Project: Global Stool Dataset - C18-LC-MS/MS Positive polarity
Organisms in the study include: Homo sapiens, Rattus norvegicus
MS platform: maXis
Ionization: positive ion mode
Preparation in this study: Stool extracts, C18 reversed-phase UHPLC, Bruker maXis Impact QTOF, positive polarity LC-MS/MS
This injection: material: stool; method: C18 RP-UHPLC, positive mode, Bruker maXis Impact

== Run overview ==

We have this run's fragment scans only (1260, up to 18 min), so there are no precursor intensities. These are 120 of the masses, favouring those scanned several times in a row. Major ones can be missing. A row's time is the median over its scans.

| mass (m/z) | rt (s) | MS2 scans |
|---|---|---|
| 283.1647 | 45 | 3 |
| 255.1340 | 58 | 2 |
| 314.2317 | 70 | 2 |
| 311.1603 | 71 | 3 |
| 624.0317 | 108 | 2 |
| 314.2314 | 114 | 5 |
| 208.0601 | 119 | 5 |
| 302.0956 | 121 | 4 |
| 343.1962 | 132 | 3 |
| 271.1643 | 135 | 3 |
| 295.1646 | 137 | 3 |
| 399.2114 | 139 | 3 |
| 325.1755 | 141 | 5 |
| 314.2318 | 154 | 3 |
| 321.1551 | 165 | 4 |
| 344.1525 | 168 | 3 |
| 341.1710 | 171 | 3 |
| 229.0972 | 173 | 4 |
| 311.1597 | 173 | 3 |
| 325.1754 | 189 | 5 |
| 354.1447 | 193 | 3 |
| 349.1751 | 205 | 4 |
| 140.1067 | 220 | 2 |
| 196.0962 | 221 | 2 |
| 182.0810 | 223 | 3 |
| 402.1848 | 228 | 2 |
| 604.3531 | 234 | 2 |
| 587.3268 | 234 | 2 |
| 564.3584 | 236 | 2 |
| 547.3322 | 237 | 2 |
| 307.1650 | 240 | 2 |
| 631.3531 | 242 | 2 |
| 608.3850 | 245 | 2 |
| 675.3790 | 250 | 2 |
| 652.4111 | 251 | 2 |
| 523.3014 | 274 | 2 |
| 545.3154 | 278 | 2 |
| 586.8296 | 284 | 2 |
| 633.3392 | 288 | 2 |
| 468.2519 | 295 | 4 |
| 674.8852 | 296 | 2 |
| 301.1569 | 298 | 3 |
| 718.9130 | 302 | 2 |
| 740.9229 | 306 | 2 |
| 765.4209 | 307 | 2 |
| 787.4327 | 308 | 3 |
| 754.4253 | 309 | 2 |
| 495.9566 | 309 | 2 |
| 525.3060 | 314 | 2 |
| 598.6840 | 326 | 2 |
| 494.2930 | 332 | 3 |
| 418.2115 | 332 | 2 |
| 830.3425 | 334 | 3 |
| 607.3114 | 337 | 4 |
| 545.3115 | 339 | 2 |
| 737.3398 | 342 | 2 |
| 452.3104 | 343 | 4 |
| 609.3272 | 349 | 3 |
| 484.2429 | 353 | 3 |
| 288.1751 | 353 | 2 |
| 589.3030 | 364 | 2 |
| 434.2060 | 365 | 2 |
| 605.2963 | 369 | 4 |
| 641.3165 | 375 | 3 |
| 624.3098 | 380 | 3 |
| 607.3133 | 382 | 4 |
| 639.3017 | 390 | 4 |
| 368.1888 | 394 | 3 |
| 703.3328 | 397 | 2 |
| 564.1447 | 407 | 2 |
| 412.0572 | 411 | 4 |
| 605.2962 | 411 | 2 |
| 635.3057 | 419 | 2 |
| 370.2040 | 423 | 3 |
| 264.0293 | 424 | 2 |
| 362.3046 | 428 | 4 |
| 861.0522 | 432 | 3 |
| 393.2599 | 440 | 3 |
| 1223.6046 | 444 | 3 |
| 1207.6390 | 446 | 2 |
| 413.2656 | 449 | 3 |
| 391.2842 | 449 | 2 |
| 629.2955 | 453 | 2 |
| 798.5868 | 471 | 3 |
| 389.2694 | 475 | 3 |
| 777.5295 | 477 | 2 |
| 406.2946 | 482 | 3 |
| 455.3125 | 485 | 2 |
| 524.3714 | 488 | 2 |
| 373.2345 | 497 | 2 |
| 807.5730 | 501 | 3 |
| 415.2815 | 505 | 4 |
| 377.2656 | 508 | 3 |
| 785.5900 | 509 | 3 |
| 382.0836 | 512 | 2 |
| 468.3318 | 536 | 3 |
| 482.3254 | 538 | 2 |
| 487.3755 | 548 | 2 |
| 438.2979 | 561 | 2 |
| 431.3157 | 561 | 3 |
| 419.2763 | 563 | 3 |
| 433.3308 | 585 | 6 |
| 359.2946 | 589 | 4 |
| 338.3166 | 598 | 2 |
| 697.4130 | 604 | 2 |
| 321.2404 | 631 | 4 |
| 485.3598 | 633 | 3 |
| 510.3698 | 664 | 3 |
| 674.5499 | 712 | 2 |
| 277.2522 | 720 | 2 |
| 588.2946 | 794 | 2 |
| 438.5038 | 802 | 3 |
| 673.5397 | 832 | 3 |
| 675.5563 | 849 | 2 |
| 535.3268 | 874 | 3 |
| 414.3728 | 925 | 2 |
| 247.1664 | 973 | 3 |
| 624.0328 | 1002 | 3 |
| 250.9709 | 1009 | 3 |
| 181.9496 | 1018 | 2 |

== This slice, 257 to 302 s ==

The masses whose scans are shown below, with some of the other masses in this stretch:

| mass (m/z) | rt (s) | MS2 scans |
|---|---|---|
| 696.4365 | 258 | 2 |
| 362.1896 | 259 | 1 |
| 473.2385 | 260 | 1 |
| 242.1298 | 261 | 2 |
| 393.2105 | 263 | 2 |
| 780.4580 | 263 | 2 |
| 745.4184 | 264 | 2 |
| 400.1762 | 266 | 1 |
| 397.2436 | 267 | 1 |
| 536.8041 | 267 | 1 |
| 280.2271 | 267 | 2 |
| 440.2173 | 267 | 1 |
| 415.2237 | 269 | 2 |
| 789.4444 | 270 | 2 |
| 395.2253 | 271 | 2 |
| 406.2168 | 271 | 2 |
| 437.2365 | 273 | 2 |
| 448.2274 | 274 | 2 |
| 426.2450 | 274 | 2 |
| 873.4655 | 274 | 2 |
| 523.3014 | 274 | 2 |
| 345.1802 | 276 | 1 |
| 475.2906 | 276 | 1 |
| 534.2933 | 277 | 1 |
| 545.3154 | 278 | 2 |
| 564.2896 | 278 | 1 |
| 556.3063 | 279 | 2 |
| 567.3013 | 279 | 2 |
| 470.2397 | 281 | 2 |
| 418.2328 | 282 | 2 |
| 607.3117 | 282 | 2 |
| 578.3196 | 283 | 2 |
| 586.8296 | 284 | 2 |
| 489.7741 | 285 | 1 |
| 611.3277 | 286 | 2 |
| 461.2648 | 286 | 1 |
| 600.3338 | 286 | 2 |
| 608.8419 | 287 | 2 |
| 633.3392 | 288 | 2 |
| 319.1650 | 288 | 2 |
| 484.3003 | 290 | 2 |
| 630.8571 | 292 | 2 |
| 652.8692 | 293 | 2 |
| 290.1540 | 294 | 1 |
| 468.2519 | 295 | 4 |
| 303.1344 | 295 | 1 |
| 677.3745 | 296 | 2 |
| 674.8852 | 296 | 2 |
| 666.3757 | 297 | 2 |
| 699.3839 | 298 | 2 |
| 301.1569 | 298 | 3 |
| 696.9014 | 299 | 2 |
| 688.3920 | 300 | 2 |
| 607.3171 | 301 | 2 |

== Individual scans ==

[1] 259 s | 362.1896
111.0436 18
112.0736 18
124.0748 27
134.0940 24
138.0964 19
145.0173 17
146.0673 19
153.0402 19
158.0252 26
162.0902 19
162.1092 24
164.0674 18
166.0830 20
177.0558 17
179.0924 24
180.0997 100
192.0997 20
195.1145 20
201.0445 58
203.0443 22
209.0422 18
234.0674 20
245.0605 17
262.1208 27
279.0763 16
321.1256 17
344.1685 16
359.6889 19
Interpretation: Fragments with one fitting formula: 111.0436 C6H7O2+.

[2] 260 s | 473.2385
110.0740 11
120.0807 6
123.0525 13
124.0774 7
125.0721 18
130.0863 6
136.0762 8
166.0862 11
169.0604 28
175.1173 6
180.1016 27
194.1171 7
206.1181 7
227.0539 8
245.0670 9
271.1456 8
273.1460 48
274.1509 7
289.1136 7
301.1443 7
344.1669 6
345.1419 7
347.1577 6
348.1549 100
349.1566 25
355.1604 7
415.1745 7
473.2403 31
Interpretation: Fragments with one fitting formula: 169.0604 C7H9N2O3+, 166.0862 C9H12NO2+, 130.0863 C6H12NO2+, 120.0807 C8H10N+.

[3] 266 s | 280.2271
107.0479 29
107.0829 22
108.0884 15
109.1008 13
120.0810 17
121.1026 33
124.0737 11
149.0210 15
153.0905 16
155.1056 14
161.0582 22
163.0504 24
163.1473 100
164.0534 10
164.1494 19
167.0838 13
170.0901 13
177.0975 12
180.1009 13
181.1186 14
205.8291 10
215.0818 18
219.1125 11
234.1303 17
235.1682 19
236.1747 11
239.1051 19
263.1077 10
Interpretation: Ion formula probably C17H30NO2+. Some main peaks are unassigned, so the spectrum may be mixed.

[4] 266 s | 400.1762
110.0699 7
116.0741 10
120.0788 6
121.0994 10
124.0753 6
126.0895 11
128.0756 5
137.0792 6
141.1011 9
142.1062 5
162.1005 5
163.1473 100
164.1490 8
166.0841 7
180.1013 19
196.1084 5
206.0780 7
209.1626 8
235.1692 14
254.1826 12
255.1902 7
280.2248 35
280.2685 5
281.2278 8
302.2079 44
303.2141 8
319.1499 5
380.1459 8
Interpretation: Fragments with one fitting formula: 163.1473 C12H19+, 124.0753 C7H10NO+.

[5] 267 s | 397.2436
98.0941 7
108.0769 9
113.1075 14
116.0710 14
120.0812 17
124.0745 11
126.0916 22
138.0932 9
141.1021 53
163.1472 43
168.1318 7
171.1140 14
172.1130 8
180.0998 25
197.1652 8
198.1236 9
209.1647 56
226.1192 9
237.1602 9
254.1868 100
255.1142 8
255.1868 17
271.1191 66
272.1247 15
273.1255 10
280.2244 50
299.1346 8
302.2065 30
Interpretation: Fragments with one fitting formula: 163.1472 C12H19+, 141.1021 C7H13N2O+, 126.0916 C7H12NO+, 120.0812 C8H10N+, 116.0710 C5H10NO2+, 113.1075 C6H13N2+. Commonly read as 120.0812 (phenylalanine immonium), though other structures fit.

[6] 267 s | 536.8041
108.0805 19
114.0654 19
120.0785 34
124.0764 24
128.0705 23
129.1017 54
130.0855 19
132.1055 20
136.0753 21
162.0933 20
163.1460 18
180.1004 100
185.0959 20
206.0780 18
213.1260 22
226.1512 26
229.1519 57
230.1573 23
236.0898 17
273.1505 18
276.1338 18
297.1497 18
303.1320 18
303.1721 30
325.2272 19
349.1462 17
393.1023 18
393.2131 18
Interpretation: Fragments with one fitting formula: 136.0753 C8H10NO+, 129.1017 C6H13N2O+, 128.0705 C6H10NO2+, 114.0654 C4H8N3O+, 108.0805 C7H10N+. Commonly read as 136.0753 (tyrosine immonium), though other structures fit.

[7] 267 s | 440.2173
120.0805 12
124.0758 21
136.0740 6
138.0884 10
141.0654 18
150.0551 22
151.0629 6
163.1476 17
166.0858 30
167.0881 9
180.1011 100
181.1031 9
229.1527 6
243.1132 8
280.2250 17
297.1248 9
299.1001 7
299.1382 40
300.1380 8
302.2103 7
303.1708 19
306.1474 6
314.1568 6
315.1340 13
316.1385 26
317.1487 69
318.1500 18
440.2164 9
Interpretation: Ion formula probably C24H30N3O5+.
Peak formulas, by exact mass: m/z 440.2164 precursor | m/z 317.1487 C17H21N2O4+ | m/z 315.1340 C17H19N2O4+ | m/z 306.1474 C20H20NO2+ | m/z 303.1708 C17H23N2O3+ | m/z 300.1380 C21H18NO+ | m/z 299.1382 C17H19N2O3+ | m/z 243.1132 C14H15N2O2+ | m/z 166.0858 C9H12NO2+ | m/z 163.1476 C12H19+ | m/z 150.0551 C8H8NO2+ | m/z 141.0654 C6H9N2O2+ | m/z 124.0758 C7H10NO+ | m/z 120.0805 C8H10N+

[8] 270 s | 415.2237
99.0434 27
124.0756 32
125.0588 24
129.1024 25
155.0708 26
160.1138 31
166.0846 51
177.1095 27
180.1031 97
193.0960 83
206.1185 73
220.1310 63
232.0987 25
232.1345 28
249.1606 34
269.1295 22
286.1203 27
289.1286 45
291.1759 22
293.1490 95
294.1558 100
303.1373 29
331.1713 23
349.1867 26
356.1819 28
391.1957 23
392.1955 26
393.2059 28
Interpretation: Fragments with one fitting formula: 129.1024 C6H13N2O+, 124.0756 C7H10NO+.

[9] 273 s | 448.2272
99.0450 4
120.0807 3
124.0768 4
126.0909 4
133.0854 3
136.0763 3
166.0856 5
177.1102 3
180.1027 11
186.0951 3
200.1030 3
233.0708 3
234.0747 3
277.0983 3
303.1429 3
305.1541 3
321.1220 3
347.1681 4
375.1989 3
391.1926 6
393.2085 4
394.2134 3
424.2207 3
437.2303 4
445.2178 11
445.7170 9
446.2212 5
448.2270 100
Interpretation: Fragments with one fitting formula: 133.0854 C6H13O3+, 126.0909 C7H12NO+, 120.0807 C8H10N+. Commonly read as 133.0854 (polyethylene glycol unit), 120.0807 (phenylalanine immonium), though other structures fit.

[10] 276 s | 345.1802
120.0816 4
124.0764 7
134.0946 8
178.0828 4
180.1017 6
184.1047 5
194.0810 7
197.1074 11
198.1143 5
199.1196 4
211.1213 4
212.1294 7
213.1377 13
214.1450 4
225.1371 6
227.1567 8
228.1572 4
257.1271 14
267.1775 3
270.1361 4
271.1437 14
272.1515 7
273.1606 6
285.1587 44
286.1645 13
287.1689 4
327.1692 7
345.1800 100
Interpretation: Tentatively CC1=NC(=Cc2[nH]c(C)c(CCC(=O)O)c2C)C(C)=C1CCC(=O)O (C19H24N2O4, [M+H]+). Likely class: Tetrapyrroles and derivatives.
Chance of each structure for C19H24N2O4 [M+H]+: CC1=NC(=Cc2[nH]c(C)c(CCC(=O)O)c2C)C(C)=C1CCC(=O)O 0.54 | CC1=NC(=Cc2[nH]c(C)c(CCC(=O)O)c2C)C(CCC(=O)O)=C1C (in silico) 0.03 | other 0.43
Peak formulas, by exact mass: m/z 327.1692 C19H23N2O3+ (H2O lost) | m/z 285.1587 C17H21N2O2+ (C2H4O2 lost) | m/z 272.1515 C16H20N2O2+• | m/z 271.1437 C16H19N2O2+ (C3H6O2 lost) | m/z 257.1271 C15H17N2O2+ (C4H8O2 lost) | m/z 225.1371 C15H17N2+ | m/z 213.1377 C14H17N2+ | m/z 212.1294 C14H16N2+• | m/z 198.1143 C13H14N2+• | m/z 197.1074 C13H13N2+ | m/z 194.0810 C10H12NO3+ | m/z 124.0764 C7H10NO+

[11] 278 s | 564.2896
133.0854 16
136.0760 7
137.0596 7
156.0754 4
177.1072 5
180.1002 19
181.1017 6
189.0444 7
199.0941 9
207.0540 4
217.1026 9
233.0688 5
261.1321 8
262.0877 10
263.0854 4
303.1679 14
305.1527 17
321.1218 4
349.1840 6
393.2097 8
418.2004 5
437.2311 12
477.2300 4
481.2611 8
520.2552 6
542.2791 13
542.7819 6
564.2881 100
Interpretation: Fragments with one fitting formula: 137.0596 C8H9O2+, 136.0760 C8H10NO+, 133.0854 C6H13O3+. Commonly read as 136.0760 (tyrosine immonium), 133.0854 (polyethylene glycol unit), though other structures fit.

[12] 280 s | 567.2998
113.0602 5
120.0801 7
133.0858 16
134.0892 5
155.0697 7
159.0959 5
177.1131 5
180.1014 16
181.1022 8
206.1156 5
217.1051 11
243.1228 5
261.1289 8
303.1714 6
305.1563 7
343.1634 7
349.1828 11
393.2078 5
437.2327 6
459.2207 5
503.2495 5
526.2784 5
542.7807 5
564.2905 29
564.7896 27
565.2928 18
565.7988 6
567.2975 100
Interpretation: Fragments with one fitting formula: 155.0697 C8H11O3+, 133.0858 C6H13O3+, 120.0801 C8H10N+. Commonly read as 133.0858 (polyethylene glycol unit), 120.0801 (phenylalanine immonium), though other structures fit.

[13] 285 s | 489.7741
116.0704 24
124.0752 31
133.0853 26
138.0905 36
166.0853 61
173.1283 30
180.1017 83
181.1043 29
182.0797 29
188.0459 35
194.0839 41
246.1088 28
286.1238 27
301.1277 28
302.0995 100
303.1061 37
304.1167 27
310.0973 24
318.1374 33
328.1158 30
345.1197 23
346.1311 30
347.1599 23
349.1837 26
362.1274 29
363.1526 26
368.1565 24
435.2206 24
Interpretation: Fragments with one fitting formula: 173.1283 C8H17N2O2+, 124.0752 C7H10NO+, 116.0704 C5H10NO2+.

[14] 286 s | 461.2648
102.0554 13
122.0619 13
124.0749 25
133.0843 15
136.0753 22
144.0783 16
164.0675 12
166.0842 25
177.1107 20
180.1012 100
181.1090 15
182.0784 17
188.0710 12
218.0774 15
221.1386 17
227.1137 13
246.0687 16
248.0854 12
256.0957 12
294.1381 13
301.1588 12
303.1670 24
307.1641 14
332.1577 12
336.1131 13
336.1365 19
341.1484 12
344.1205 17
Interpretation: Ion formula probably C25H37N2O6+.
Peak formulas, by exact mass: m/z 307.1641 C16H23N2O4+ | m/z 301.1588 C22H21O+ | m/z 256.0957 C15H14NO3+ | m/z 227.1137 C11H17NO4+• | m/z 188.0710 C11H10NO2+ | m/z 181.1090 C10H15NO2+• | m/z 136.0753 C8H10NO+ | m/z 124.0749 C7H10NO+ | m/z 102.0554 C4H8NO2+

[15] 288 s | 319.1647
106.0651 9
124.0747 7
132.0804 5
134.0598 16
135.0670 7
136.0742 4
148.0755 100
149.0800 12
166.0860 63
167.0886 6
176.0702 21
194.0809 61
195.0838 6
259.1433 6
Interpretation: C17H23N2O4+; most likely C17H22N2O4 as [M+H]+. No structure assigned.
Peak formulas, by exact mass: m/z 259.1433 C15H19N2O2+ (C2H4O2 lost) | m/z 194.0809 C10H12NO3+ | m/z 176.0702 C10H10NO2+ | m/z 166.0860 C9H12NO2+ | m/z 148.0755 C9H10NO+ | m/z 134.0598 C8H8NO+ | m/z 132.0804 C9H10N+ | m/z 124.0747 C7H10NO+ | m/z 106.0651 C7H8N+

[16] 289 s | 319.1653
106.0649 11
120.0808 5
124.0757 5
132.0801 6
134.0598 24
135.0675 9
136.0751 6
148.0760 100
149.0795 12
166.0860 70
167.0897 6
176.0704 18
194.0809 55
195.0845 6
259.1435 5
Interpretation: C17H23N2O4+; most likely C17H22N2O4 as [M+H]+. No structure assigned.
Peak formulas, by exact mass: m/z 259.1435 C15H19N2O2+ (C2H4O2 lost) | m/z 194.0809 C10H12NO3+ | m/z 176.0704 C10H10NO2+ | m/z 166.0860 C9H12NO2+ | m/z 148.0760 C9H10NO+ | m/z 136.0751 C8H10NO+ | m/z 134.0598 C8H8NO+ | m/z 132.0801 C9H10N+ | m/z 124.0757 C7H10NO+ | m/z 120.0808 C8H10N+ | m/z 106.0649 C7H8N+

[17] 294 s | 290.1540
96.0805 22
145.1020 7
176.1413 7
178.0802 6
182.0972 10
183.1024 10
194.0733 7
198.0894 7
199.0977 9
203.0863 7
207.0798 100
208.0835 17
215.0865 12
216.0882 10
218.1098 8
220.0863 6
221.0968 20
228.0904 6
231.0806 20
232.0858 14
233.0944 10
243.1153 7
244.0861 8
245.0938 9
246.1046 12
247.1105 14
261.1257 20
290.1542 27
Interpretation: Ion formula probably C20H20NO+.
Chance of each structure for C20H19NO [M+H]+: c1ccc2c(c1)C(=C1CCNCC1)c1ccccc1C1OC21 0.21 | 2-(6-propyldibenzofuran-4-yl)-1,2-dihydropyridine, CCCc1cccc2c1oc1c(C3C=CC=CN3)cccc12 0.06 | C=C(C=CC=CNC)c1c(C)ccc2c1oc1ccccc12 0.05 | other 0.68
Peak formulas, by exact mass: m/z 290.1542 precursor | m/z 261.1257 C19H17O+ (CH3N lost) | m/z 247.1105 C18H15O+ (C2H5N lost) | m/z 243.1153 C19H15+ (CH5NO lost) | m/z 231.0806 C17H11O+ (C3H9N lost) | m/z 207.0798 C15H11O+ (C5H9N lost) | m/z 96.0805 C6H10N+

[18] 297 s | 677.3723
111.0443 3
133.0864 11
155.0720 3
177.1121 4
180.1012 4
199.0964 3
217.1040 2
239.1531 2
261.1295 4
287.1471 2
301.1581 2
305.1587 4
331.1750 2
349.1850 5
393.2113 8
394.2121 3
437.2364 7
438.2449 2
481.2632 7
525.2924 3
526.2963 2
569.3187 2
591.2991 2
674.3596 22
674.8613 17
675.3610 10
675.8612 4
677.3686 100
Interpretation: Fragments with one fitting formula: 111.0443 C6H7O2+.

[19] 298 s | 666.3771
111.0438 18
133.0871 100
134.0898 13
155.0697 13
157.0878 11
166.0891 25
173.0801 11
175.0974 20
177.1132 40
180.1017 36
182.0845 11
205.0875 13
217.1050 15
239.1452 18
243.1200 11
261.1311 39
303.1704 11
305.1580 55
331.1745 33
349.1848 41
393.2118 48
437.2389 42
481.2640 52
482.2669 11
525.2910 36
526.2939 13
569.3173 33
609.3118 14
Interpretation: Fragments with one fitting formula: 155.0697 C8H11O3+, 111.0438 C6H7O2+.

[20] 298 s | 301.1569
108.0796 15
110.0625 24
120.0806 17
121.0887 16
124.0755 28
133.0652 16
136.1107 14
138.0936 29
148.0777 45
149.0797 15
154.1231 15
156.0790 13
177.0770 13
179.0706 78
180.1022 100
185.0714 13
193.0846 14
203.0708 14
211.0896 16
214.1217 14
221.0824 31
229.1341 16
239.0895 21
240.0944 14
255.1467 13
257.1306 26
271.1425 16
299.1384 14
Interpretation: Fragments with one fitting formula: 124.0755 C7H10NO+, 120.0806 C8H10N+. Commonly read as 120.0806 (phenylalanine immonium), though other structures fit.

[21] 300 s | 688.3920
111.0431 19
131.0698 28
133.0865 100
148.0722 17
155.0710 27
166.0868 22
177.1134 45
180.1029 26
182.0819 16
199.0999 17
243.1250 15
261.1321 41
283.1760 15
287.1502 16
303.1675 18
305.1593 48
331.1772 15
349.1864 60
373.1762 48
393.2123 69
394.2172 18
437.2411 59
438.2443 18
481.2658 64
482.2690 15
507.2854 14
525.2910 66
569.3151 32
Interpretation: Fragments with one fitting formula: 131.0698 C6H11O3+.

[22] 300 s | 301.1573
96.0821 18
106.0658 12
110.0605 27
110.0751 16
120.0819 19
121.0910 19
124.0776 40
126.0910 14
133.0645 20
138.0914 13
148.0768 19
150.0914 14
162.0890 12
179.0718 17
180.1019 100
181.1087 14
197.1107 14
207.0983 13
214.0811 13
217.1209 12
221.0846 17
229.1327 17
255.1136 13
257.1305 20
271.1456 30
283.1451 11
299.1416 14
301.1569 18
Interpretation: Precursor loses H2O to 283.1451, CH2O to 271.1456. Fragments with one fitting formula: 150.0914 C9H12NO+, 138.0914 C8H12NO+, 126.0910 C7H12NO+.

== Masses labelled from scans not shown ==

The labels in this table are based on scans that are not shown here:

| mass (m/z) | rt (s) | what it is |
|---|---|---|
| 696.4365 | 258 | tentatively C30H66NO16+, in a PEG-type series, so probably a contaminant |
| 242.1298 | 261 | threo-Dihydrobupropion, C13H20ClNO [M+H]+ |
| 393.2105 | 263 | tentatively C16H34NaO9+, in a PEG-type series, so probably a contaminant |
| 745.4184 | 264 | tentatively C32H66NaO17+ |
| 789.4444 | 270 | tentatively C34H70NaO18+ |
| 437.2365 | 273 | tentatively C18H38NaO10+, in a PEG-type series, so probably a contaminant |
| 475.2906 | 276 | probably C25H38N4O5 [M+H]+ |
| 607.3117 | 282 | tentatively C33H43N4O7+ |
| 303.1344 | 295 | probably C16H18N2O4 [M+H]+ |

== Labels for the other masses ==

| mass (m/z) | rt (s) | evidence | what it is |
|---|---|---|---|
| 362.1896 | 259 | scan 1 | no label |
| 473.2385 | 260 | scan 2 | no label |
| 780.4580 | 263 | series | likely an ethoxylated polymer, in a series with steps of C2H4O |
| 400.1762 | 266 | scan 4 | no label |
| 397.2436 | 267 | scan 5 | no label |
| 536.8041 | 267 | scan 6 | no label |
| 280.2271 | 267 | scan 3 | tentatively C17H30NO2+ (the spectrum may be mixed) |
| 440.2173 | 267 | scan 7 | tentatively C24H30N3O5+ |
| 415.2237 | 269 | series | likely an ethoxylated polymer, in a series with steps of C2H4O |
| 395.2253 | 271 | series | likely an ethoxylated polymer, in a series with steps of C2H4O |
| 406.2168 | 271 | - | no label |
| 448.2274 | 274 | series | likely an ethoxylated polymer, in a series with steps of C2H4O |
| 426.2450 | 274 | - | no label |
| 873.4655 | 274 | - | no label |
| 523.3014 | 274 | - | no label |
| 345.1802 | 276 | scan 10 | tentatively CC1=NC(=Cc2[nH]c(C)c(CCC(=O)O)c2C)C(C)=C1CCC(=O)O, C19H24N2O4 [M+H]+ |
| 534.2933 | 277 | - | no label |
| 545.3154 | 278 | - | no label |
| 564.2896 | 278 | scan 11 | no label |
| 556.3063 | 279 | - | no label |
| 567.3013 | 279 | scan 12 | no label |
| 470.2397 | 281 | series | likely an ethoxylated polymer, in a series with steps of C2H4O |
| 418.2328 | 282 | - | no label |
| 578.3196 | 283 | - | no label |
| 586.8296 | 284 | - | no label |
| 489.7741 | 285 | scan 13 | no label |
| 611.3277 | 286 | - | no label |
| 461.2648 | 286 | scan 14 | tentatively C25H37N2O6+ |
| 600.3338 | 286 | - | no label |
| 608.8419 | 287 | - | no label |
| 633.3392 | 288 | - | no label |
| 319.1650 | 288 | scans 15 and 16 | probably C17H22N2O4 [M+H]+ |
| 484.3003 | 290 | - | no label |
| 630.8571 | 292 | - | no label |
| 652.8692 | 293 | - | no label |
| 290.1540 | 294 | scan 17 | tentatively C20H20NO+ |
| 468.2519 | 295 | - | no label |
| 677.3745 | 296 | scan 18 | no label |
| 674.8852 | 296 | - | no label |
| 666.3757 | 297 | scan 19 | no label |
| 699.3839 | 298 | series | likely an ethoxylated polymer, in a series with steps of C2H4O |
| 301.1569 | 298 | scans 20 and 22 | no label |
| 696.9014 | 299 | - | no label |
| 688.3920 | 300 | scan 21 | no label |
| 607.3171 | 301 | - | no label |